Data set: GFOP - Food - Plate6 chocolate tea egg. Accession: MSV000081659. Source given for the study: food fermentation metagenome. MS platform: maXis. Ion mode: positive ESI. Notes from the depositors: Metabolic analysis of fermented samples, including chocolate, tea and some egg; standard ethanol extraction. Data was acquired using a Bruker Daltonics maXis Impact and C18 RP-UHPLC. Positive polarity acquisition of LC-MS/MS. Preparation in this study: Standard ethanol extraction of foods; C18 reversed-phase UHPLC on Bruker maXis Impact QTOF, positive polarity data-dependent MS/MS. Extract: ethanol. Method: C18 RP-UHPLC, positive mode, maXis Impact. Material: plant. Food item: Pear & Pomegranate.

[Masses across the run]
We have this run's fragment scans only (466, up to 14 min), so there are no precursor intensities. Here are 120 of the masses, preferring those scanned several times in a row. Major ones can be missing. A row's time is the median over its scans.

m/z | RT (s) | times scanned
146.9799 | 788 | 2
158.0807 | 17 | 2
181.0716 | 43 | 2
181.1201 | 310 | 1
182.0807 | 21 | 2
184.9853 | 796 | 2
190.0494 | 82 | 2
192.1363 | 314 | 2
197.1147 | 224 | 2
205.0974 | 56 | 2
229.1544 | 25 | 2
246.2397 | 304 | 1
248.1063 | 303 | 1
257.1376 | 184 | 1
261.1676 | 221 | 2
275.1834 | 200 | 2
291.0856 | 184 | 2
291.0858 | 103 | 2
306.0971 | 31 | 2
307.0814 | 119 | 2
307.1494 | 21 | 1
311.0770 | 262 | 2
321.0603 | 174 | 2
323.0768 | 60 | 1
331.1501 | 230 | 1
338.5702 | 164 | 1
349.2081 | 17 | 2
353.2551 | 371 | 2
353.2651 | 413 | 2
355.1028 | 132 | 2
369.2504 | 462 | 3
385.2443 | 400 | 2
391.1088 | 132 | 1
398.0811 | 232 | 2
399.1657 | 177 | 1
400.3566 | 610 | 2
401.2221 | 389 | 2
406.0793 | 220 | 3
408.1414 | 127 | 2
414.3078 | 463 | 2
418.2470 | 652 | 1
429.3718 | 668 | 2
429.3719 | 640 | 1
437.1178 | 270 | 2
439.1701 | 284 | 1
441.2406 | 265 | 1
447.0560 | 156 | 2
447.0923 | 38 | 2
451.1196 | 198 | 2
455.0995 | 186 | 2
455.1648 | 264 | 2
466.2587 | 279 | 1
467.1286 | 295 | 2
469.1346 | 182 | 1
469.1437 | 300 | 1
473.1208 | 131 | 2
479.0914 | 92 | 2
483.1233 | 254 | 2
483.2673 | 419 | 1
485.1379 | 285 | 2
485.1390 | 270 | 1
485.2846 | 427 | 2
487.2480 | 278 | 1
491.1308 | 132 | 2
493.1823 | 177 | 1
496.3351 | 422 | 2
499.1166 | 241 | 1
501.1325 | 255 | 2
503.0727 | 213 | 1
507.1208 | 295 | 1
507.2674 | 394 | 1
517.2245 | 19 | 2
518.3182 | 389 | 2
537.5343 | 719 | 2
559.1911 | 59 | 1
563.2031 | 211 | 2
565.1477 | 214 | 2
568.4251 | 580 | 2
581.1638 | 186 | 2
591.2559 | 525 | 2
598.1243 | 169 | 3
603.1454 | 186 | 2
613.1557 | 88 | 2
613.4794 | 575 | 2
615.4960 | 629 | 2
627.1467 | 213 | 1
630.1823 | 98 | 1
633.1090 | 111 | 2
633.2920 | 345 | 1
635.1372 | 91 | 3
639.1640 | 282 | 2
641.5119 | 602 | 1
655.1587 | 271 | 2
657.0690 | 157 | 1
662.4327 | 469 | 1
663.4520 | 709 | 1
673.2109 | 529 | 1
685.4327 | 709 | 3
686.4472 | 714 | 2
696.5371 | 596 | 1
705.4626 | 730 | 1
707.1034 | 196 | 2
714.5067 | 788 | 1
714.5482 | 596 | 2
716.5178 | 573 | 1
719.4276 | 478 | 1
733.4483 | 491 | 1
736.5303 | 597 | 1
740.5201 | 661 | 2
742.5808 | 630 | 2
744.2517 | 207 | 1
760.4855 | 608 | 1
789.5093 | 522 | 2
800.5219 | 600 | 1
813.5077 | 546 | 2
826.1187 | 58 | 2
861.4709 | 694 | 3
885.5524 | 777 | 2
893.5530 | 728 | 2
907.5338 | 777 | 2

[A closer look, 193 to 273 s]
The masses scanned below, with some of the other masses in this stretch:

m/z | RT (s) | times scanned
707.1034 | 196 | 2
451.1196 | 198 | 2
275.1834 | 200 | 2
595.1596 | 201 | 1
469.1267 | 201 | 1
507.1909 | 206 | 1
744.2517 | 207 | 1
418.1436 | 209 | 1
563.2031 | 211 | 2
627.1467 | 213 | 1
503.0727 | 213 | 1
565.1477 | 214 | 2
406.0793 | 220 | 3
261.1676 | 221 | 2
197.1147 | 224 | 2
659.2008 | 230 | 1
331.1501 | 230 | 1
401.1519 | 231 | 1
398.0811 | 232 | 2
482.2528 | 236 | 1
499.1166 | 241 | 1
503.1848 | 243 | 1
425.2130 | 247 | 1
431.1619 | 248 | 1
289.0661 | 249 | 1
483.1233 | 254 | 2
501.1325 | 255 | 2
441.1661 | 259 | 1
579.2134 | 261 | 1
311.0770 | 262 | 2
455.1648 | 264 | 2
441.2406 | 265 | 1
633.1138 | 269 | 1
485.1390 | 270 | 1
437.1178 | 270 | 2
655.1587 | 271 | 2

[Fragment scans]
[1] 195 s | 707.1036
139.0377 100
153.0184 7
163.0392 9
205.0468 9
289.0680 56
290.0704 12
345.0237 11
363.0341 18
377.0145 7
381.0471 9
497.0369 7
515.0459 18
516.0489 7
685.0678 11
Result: Candidate ion formulas, none certain: C28H28NaO20+ 0.33.

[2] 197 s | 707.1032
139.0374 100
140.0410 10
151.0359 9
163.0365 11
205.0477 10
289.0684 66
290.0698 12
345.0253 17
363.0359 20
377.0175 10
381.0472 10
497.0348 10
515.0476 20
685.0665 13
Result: Candidate ion formulas, none certain: C28H28NaO20+ 0.13.

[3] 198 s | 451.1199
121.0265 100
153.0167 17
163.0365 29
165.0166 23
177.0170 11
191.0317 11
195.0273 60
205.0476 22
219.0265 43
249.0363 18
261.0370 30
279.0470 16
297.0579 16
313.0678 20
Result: Tentatively 6C-glucosyl-2-hydroxynaringenin, O=C(CC(=O)c1c(O)cc(O)c(C2OC(CO)C(O)C(O)C2O)c1O)c1ccc(O)cc1 (C21H22O11, [M+H]+). Estimated probability 0.56.
Peaks:
  121.0265 C7H5O2+
  153.0167 C7H5O4+
  163.0365 C9H7O3+
  165.0166 C8H5O4+
  177.0170 C9H5O4+
  191.0317 C10H7O4+
  195.0273 C9H7O5+
  205.0476 C11H9O4+
  219.0265 C11H7O5+
  249.0363 C12H9O6+
  261.0370 C13H9O6+
  279.0470 C13H11O7+
  297.0579 C13H13O8+
  313.0678 C17H13O6+
Possible structures for C21H22O11 [M+H]+ (probability):
  6C-glucosyl-2-hydroxynaringenin, O=C(CC(=O)c1c(O)cc(O)c(C2OC(CO)C(O)C(O)C2O)c1O)c1ccc(O)cc1, p=0.56
  O=C1CC(O)(c2ccc(O)cc2)Oc2c1c(O)cc(O)c2C1OC(CO)C(O)C(O)C1O, p=0.05
  other, p=0.39

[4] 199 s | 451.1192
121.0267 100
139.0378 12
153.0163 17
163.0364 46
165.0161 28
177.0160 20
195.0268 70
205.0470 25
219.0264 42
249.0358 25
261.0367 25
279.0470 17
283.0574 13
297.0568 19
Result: Tentatively 6C-glucosyl-2-hydroxynaringenin, O=C(CC(=O)c1c(O)cc(O)c(C2OC(CO)C(O)C(O)C2O)c1O)c1ccc(O)cc1 (C21H22O11, [M+H]+). Estimated probability 0.56.
Peaks:
  121.0267 C7H5O2+
  139.0378 C7H7O3+
  153.0163 C7H5O4+
  163.0364 C9H7O3+
  165.0161 C8H5O4+
  177.0160 C9H5O4+
  195.0268 C9H7O5+
  205.0470 C11H9O4+
  219.0264 C11H7O5+
  249.0358 C12H9O6+
  261.0367 C13H9O6+
  279.0470 C13H11O7+
  283.0574 C16H11O5+
  297.0568 C13H13O8+
Possible structures for C21H22O11 [M+H]+ (probability):
  6C-glucosyl-2-hydroxynaringenin, O=C(CC(=O)c1c(O)cc(O)c(C2OC(CO)C(O)C(O)C2O)c1O)c1ccc(O)cc1, p=0.56
  O=C1CC(O)(c2ccc(O)cc2)Oc2c1c(O)cc(O)c2C1OC(CO)C(O)C(O)C1O, p=0.05
  other, p=0.39

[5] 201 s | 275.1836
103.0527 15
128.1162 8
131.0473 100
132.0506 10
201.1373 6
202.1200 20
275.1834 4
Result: C15H23N4O+; most likely C15H22N4O as [M+H]+. No structure assigned. Estimated probability 0.94.
Peaks:
  103.0527 C8H7+
  128.1162 C6H14N3+
  201.1373 C13H17N2+ loss of C2H6N2O
  275.1834 precursor
Possible structures for C15H22N4O [M+H]+ (probability):
  CNC(=N)NCCCCNC(=O)C=Cc1ccccc1 (in silico), p=0.22
  other, p=0.78

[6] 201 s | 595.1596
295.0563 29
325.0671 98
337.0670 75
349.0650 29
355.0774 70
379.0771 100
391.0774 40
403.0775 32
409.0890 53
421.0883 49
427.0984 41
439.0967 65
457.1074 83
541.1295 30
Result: The ion is C27H31O15+. Estimated probability 1.00.
Peaks:
  295.0563 C17H11O5+
  325.0671 C18H13O6+
  337.0670 C19H13O6+
  355.0774 C19H15O7+
  427.0984 C22H19O9+
  457.1074 C23H21O10+
  541.1295 C27H25O12+ loss of 3 H2O

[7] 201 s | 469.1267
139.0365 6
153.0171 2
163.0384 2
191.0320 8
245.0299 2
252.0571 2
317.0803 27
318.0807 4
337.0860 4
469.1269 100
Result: C19H26NaO12+; most likely C19H26O12 as [M+Na]+. No structure assigned. Estimated probability 0.98.
Peaks:
  153.0171 C7H5O4+
  163.0384 C9H7O3+
  245.0299 C9H9O8+
  317.0803 C11H18NaO9+
  337.0860 C14H18NaO8+
  469.1269 precursor

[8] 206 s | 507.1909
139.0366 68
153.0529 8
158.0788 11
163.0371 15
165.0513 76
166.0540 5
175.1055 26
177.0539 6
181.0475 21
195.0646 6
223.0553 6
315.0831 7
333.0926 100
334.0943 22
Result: C24H31N2O10+; most likely C24H30N2O10 as [M+H]+. No structure assigned. Estimated probability 0.79.
Peaks:
  139.0366 C7H7O3+
  153.0529 C8H9O3+
  158.0788 C7H12NO3+
  163.0371 C9H7O3+
  165.0513 C4H9N2O5+
  175.1055 C7H15N2O3+
  177.0539 C10H9O3+
  181.0475 C9H9O4+
  195.0646 C10H11O4+

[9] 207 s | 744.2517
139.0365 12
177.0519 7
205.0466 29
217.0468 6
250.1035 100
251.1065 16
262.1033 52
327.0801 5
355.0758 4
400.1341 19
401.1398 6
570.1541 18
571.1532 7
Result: Candidate ion formulas, none certain: C29H46NO21+ 0.31.

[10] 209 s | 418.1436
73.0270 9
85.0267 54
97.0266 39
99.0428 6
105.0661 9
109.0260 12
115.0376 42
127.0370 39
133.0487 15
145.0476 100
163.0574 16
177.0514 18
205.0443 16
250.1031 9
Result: Ion formula probably C21H24NO8+. This scan alone may not settle the call. Estimated probability 0.56.
Peaks:
  73.0270 C3H5O2+
  85.0267 C4H5O2+
  97.0266 C5H5O2+
  99.0428 C5H7O2+
  115.0376 C5H7O3+
  127.0370 C6H7O3+
  133.0487 C5H9O4+
  145.0476 C6H9O4+

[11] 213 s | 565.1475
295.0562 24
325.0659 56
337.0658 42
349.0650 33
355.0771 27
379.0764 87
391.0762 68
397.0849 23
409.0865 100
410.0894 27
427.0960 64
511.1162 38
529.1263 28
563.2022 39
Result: Ion formula probably C26H29O14+. Estimated probability 0.89. Class: Flavonoids. This scan alone may not settle the call.
Peaks:
  295.0562 C17H11O5+
  325.0659 C18H13O6+
  337.0658 C19H13O6+
  355.0771 C19H15O7+
  427.0960 C22H19O9+
  511.1162 C26H23O11+ loss of 3 H2O
  529.1263 C26H25O12+ loss of 2 H2O

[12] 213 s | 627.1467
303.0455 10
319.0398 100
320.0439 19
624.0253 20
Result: Ion formula probably C27H31O17+. This scan alone may not settle the call. Estimated probability 0.79.
Peaks:
  303.0455 C15H11O7+

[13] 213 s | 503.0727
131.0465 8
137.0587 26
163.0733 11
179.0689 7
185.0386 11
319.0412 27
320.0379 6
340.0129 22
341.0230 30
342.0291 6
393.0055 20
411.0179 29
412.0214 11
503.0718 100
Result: C21H20NaO13+; most likely C21H20O13 as [M+Na]+. No structure assigned. Estimated probability 0.92.
Peaks:
  131.0465 C7H8NaO+
  137.0587 C8H9O2+
  341.0230 C15H10NaO8+
  503.0718 precursor
Possible structures for C21H20O13 [M+Na]+ (probability):
  Gossypin, O=c1c(O)c(-c2ccc(O)c(O)c2)oc2c(OC3OC(CO)C(O)C(O)C3O)c(O)cc(O)c12, p=0.05
  Cannabiscitrin, O=c1c(O)c(-c2cc(O)c(O)c(OC3OC(CO)C(O)C(O)C3O)c2)oc2cc(O)cc(O)c12, p=0.03
  Quercetagitrin, O=c1c(O)c(-c2ccc(O)c(O)c2)oc2cc(OC3OC(CO)C(O)C(O)C3O)c(O)c(O)c12, p=0.03
  other, p=0.89

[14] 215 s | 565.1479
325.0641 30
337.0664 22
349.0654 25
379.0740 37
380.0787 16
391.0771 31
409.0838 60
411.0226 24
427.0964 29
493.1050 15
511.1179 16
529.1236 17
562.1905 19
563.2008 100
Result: Ion formula probably C26H29O14+. This scan alone may not settle the call. Much of the strong signal is not assigned to this ion.

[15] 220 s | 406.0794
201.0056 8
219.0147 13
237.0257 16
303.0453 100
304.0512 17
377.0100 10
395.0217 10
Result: Candidate ion formulas, none certain: C15H22NO8P2+ 0.19.

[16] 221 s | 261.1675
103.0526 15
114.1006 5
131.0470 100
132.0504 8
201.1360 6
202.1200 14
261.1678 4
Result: C14H21N4O+; most likely C14H20N4O as [M+H]+. No structure assigned. This scan alone may not settle the call. Estimated probability 0.77.
Peaks:
  103.0526 C8H7+
  114.1006 C5H12N3+
  201.1360 C13H17N2+ loss of CH4N2O
  261.1678 precursor
Possible structures for C14H20N4O [M+H]+ (probability):
  N-[4-(diaminomethylideneamino)butyl]-3-phenylprop-2-enamide, N=C(N)NCCCCNC(=O)C=Cc1ccccc1 (in silico), p=0.17
  other, p=0.83

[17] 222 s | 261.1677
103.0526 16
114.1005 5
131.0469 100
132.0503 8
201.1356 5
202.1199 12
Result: C14H21N4O+; most likely C14H20N4O as [M+H]+. No structure assigned. This scan alone may not settle the call. Estimated probability 0.75.
Peaks:
  103.0526 C8H7+
  114.1005 C5H12N3+
  201.1356 C13H17N2+ loss of CH4N2O
Possible structures for C14H20N4O [M+H]+ (probability):
  N-[4-(diaminomethylideneamino)butyl]-3-phenylprop-2-enamide, N=C(N)NCCCCNC(=O)C=Cc1ccccc1 (in silico), p=0.17
  other, p=0.83

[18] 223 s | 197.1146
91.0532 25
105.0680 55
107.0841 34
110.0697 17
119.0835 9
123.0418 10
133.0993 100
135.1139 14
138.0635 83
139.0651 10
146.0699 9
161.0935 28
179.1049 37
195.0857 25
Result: Tentatively Loliolide, CC1(C)CC(O)CC2(C)OC(=O)C=C12 (C11H16O3, [M+H]+). Estimated probability 0.64.
Peaks:
  91.0532 C7H7+
  105.0680 C8H9+ loss of C3H8O3
  107.0841 C8H11+ loss of C3H6O3
  119.0835 C9H11+ loss of C2H6O3
  123.0418 C7H7O2+ loss of C4H10O
  133.0993 C10H13+ loss of CH2O2 + H2O
  161.0935 C11H13O+ loss of 2 H2O
  179.1049 C11H15O2+ loss of H2O
Possible structures for C11H16O3 [M+H]+ (probability):
  Loliolide, CC1(C)CC(O)CC2(C)OC(=O)C=C12, p=0.64
  CC1(C)CC2=CC(=O)OC2C(C)(O)C1, p=0.06
  other, p=0.30

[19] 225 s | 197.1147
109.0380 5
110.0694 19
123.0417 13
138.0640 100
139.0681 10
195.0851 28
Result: The ion is C11H17O3+. This scan alone may not settle the call. Much of the strong signal is not assigned to this ion.

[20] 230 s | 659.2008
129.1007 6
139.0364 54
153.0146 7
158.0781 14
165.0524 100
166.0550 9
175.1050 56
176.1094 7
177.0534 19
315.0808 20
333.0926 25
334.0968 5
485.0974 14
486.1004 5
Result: Ion formula probably C31H35N2O14+. This scan alone may not settle the call. Estimated probability 0.71.
Peaks:
  129.1007 C6H13N2O+
  153.0146 C2H5N2O6+
  165.0524 C9H9O3+
  175.1050 C7H15N2O3+
  177.0534 C10H9O3+
  485.0974 C19H21N2O13+

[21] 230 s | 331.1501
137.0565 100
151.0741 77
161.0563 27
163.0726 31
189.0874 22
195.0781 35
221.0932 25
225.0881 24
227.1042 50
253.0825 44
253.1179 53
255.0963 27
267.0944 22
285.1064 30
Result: Mass differences fit C2H6O to 285.1064.

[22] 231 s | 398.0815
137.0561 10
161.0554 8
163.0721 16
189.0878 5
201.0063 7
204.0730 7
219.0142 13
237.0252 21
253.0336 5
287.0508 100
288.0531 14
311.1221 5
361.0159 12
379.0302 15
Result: Candidate ion formulas, none certain: C16H20N3O5S2+ 0.15.

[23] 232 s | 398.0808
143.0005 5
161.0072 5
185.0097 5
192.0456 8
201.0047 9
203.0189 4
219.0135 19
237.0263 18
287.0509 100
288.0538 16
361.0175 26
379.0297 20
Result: Candidate ion formulas, none certain: C16H17FN3O6S+ 0.19.

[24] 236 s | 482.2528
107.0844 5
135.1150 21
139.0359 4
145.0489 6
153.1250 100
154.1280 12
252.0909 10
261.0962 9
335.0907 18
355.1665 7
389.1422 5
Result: Ion formula probably C21H40NO11+. This ion alone may not settle the call. Estimated probability 0.56.
Peaks:
  107.0844 C8H11+
  135.1150 C10H15+
  145.0489 C6H9O4+
  153.1250 C10H17O+
  261.0962 C11H17O7+

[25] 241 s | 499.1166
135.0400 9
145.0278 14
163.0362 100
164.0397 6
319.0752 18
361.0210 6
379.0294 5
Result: Ion formula probably C25H23O11+. This scan alone may not settle the call. Much of the strong signal is not assigned to this ion.

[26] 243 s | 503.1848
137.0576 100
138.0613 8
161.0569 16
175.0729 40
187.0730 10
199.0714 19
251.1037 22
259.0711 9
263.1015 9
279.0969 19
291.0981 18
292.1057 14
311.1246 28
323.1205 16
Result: The ion is C26H31O10+. Estimated probability 1.00.
Peaks:
  137.0576 C8H9O2+
  175.0729 C11H11O2+
  187.0730 C12H11O2+
  251.1037 C17H15O2+
  291.0981 C19H15O3+
  311.1246 C19H19O4+

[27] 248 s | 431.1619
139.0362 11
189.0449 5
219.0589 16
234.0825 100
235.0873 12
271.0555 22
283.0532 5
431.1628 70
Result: C21H28NaO8+; most likely C21H28O8 as [M+Na]+. No structure assigned. Estimated probability 0.94.
Peaks:
  139.0362 C5H8NaO3+
  271.0555 C13H12NaO5+
  283.0532 C14H12NaO5+
  431.1628 precursor
Possible structures for C21H28O8 [M+Na]+ (probability):
  COc1cc(C(O)C(CO)Oc2c(OC)cc(CCCO)cc2OC)ccc1O, p=0.46
  COc1ccc(C(O)C(CO)Oc2c(OC)cc(C(C)O)cc2OC)cc1OC, p=0.06
  other, p=0.48

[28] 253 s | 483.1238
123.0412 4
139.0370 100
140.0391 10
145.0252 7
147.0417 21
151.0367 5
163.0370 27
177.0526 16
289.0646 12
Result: [M+H]+ of C25H22O10; a weak lead is Epigallocatechin-3-O-ferulate, COc1cc(C=CC(=O)OC2Cc3c(O)cc(O)cc3OC2c2cc(O)c(O)c(O)c2)ccc1O or something close to it. Estimated probability 0.52. Class: Flavonoids.
Peaks:
  139.0370 C7H7O3+
  147.0417 C9H7O2+
  151.0367 C8H7O3+
  163.0370 C9H7O3+
  177.0526 C10H9O3+
Possible structures for C25H22O10 [M+H]+ (probability):
  Epigallocatechin-3-O-ferulate, COc1cc(C=CC(=O)OC2Cc3c(O)cc(O)cc3OC2c2cc(O)c(O)c(O)c2)ccc1O, p=0.36
  other, p=0.64

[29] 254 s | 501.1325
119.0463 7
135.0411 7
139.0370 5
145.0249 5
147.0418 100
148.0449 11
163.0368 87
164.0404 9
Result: Ion formula probably C25H25O11+. This scan alone may not settle the call. Estimated probability 0.76.
Peaks:
  139.0370 C7H7O3+
  147.0418 C9H7O2+
  163.0368 C9H7O3+

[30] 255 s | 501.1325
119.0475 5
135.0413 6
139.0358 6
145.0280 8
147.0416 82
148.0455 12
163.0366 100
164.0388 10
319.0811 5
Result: C25H25O11+; most likely C25H24O11 as [M+H]+. No structure assigned. This scan alone may not settle the call. Estimated probability 0.75.
Peaks:
  119.0475 C8H7O+
  145.0280 C9H5O2+
  147.0416 C9H7O2+
  163.0366 C9H7O3+
  319.0811 C16H15O7+

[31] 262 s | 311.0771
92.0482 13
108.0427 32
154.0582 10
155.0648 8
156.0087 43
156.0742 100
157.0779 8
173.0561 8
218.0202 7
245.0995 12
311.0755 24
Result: The ion is C12H15N4O4S+. This scan alone may not settle the call.

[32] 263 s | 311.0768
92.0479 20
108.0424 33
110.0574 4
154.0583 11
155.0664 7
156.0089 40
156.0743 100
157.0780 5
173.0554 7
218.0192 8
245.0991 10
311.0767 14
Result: Tentatively Sulfadimethoxine, COc1cc(NS(=O)(=O)c2ccc(N)cc2)nc(OC)n1 (C12H14N4O4S, [M+H]+). This scan alone may not settle the call. Estimated probability 0.70.
Peaks:
  92.0479 C6H6N+
  156.0743 C6H10N3O2+
  173.0554 C6H9N2O4+
  311.0767 precursor
Possible structures for C12H14N4O4S [M+H]+ (probability):
  Sulfadimethoxine, COc1cc(NS(=O)(=O)c2ccc(N)cc2)nc(OC)n1, p=0.70
  sulphamoprine, COc1cc(OC)nc(NS(=O)(=O)c2ccc(N)cc2)n1, p=0.08
  Sulfadoxine, COc1ncnc(NS(=O)(=O)c2ccc(N)cc2)c1OC, p=0.04
  other, p=0.18

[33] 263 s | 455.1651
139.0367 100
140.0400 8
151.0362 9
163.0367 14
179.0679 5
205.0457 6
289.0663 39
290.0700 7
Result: Ion formula probably C25H27O8+. This scan alone may not settle the call. Estimated probability 0.71.
Peaks:
  139.0367 C7H7O3+
  163.0367 C9H7O3+
  179.0679 C10H11O3+
  289.0663 C15H13O6+

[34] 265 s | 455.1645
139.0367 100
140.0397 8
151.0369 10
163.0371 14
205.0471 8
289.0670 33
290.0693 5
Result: Ion formula probably C25H27O8+. This scan alone may not settle the call. Estimated probability 0.67.
Peaks:
  139.0367 C7H7O3+
  151.0369 C8H7O3+
  163.0371 C9H7O3+
  205.0471 C11H9O4+
  289.0670 C15H13O6+

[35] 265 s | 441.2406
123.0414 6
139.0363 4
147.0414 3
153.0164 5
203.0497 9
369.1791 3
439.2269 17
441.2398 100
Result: C21H38NaO8+; most likely C21H38O8 as [M+Na]+. No structure assigned.

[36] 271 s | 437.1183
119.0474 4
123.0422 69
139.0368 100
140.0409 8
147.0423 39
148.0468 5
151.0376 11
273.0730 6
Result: C24H21O8+; most likely C24H20O8 as [M+H]+. No structure assigned. Estimated probability 0.99.
Peaks:
  119.0474 C8H7O+
  123.0422 C7H7O2+
  139.0368 C7H7O3+
  147.0423 C9H7O2+
  151.0376 C8H7O3+
  273.0730 C15H13O5+
Possible structures for C24H20O8 [M+H]+ (probability):
  O=C(C=Cc1ccc(O)cc1)OC1Cc2c(O)cc(O)cc2OC1c1ccc(O)c(O)c1 (in silico), p=0.20
  other, p=0.80

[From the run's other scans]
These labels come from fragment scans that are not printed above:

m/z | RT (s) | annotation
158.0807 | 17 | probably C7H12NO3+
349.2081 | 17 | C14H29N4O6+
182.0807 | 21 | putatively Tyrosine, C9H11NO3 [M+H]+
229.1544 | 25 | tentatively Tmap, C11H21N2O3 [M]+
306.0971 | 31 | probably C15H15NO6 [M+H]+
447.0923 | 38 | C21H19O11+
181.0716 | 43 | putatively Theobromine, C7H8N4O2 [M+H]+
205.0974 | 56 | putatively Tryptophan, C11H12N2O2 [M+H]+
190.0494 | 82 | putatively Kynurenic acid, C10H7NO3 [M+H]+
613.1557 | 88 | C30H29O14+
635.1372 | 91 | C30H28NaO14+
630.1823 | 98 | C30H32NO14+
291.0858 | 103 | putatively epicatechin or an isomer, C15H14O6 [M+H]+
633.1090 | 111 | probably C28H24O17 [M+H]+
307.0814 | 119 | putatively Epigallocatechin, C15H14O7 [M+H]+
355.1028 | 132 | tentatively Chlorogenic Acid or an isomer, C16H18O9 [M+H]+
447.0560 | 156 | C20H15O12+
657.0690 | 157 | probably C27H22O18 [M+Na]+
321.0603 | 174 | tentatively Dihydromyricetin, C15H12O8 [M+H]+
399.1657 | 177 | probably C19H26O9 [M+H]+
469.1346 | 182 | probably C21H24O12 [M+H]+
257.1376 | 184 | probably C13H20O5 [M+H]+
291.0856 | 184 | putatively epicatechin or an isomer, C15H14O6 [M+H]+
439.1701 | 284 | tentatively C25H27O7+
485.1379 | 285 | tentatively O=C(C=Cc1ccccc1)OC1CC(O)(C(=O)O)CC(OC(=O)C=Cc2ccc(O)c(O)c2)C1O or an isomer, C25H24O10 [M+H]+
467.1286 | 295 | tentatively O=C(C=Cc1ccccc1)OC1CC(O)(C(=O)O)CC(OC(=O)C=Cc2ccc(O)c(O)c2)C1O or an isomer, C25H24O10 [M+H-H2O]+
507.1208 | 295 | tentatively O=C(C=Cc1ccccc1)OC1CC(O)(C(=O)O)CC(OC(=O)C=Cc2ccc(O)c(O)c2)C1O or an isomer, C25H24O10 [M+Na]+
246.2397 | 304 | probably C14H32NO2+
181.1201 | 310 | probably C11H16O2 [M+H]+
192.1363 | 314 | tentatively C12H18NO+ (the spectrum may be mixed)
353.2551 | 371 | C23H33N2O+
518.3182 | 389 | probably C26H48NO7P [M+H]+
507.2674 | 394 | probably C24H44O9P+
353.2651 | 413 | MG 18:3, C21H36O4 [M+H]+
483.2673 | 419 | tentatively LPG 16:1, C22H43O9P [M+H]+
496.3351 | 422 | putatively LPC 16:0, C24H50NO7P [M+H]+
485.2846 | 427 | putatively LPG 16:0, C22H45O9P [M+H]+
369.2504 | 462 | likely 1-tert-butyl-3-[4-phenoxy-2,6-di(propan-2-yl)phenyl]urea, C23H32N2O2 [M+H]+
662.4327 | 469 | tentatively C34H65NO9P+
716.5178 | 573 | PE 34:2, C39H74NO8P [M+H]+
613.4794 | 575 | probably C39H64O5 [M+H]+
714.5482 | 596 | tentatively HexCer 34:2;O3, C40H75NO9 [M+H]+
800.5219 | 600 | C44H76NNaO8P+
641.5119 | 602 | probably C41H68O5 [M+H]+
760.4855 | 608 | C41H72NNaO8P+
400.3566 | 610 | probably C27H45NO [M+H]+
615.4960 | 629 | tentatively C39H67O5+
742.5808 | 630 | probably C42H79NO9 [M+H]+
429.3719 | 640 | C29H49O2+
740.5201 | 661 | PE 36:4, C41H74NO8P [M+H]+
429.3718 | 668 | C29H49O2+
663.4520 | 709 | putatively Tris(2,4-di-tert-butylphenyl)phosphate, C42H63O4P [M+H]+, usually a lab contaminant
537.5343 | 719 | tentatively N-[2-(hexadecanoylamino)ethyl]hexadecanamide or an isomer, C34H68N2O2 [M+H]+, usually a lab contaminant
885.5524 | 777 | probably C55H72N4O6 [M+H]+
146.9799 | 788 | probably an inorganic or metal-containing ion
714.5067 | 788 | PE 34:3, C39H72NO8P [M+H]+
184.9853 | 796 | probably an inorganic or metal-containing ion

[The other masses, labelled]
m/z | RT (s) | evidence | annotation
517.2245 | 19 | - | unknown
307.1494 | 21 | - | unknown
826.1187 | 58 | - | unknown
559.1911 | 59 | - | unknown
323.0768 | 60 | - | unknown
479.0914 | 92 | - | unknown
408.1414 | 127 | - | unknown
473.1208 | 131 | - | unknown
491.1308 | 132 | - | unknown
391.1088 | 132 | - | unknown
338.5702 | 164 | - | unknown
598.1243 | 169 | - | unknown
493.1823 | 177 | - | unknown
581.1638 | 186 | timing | probably [2M+H]+ of the molecule that gives 291.0856 (putatively epicatechin or an isomer)
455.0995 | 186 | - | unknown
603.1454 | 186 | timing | probably [2M+Na]+ of the molecule that gives 291.0856 (putatively epicatechin or an isomer)
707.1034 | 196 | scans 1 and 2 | unknown
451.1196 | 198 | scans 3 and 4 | tentatively 6C-glucosyl-2-hydroxynaringenin, C21H22O11 [M+H]+
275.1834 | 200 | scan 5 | probably C15H22N4O [M+H]+
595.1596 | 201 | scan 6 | C27H31O15+
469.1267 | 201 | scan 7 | probably C19H26O12 [M+Na]+
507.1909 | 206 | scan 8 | probably C24H30N2O10 [M+H]+
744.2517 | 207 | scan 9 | unknown
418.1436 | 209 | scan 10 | tentatively C21H24NO8+
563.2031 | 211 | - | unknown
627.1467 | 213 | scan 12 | tentatively C27H31O17+
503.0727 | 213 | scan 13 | probably C21H20O13 [M+Na]+
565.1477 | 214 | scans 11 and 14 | tentatively C26H29O14+
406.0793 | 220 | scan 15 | unknown
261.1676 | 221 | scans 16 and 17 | probably C14H20N4O [M+H]+
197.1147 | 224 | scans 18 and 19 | tentatively Loliolide, C11H16O3 [M+H]+
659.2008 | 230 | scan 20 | tentatively C31H35N2O14+
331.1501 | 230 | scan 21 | unknown
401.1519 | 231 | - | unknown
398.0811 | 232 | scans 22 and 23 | unknown
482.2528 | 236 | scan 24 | tentatively C21H40NO11+
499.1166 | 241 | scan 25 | tentatively C25H23O11+ (the spectrum may be mixed)
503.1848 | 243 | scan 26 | C26H31O10+
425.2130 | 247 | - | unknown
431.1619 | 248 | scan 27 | probably C21H28O8 [M+Na]+
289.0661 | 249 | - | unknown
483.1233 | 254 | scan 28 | tentatively Epigallocatechin-3-O-ferulate or an isomer, C25H22O10 [M+H]+
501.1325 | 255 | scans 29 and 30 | probably C25H24O11 [M+H]+
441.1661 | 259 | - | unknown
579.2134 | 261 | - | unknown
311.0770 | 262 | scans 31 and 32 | tentatively Sulfadimethoxine, C12H14N4O4S [M+H]+, often an added standard
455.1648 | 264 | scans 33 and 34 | tentatively C25H27O8+
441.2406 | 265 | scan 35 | probably C21H38O8 [M+Na]+
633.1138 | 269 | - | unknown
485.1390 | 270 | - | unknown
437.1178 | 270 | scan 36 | probably C24H20O8 [M+H]+
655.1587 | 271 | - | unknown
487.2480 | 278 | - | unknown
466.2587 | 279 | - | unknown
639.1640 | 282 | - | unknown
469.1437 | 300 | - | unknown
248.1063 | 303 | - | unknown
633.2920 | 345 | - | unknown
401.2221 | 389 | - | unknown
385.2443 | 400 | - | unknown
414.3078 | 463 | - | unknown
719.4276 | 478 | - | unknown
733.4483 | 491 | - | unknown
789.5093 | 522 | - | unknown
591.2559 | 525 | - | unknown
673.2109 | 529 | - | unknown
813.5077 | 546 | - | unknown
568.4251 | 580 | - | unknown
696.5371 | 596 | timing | probably [M+H-H2O]+ of the molecule that gives 714.5482 (tentatively HexCer 34:2;O3)
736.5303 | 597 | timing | probably [M+Na]+ of the molecule that gives 714.5482 (tentatively HexCer 34:2;O3)
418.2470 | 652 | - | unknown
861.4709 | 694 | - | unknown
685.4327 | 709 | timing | probably [M+Na]+ of the molecule that gives 663.4520 (putatively Tris(2,4-di-tert-butylphenyl)phosphate), usually a lab contaminant
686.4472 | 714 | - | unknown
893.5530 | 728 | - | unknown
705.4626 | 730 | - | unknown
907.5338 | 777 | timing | probably [M+Na]+ of the molecule that gives 885.5524 (C55H72N4O6)

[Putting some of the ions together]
- At 184 s, 3 masses probably come from one molecule, putatively epicatechin or an isomer (C15H14O6): 291.0856 [M+H]+, 581.1638 [2M+H]+ and 603.1454 [2M+Na]+.
- At 596 s, 3 masses probably come from one molecule, tentatively HexCer 34:2;O3 (C40H75NO9): 714.5482 [M+H]+, 736.5303 [M+Na]+ and 696.5371 [M+H-H2O]+.
- At 709 s, 2 masses probably come from one molecule, putatively Tris(2,4-di-tert-butylphenyl)phosphate (C42H63O4P), usually a lab contaminant: 663.4520 [M+H]+ and 685.4327 [M+Na]+.
- At 777 s, 2 masses probably come from one molecule, C55H72N4O6: 885.5524 [M+H]+ and 907.5338 [M+Na]+.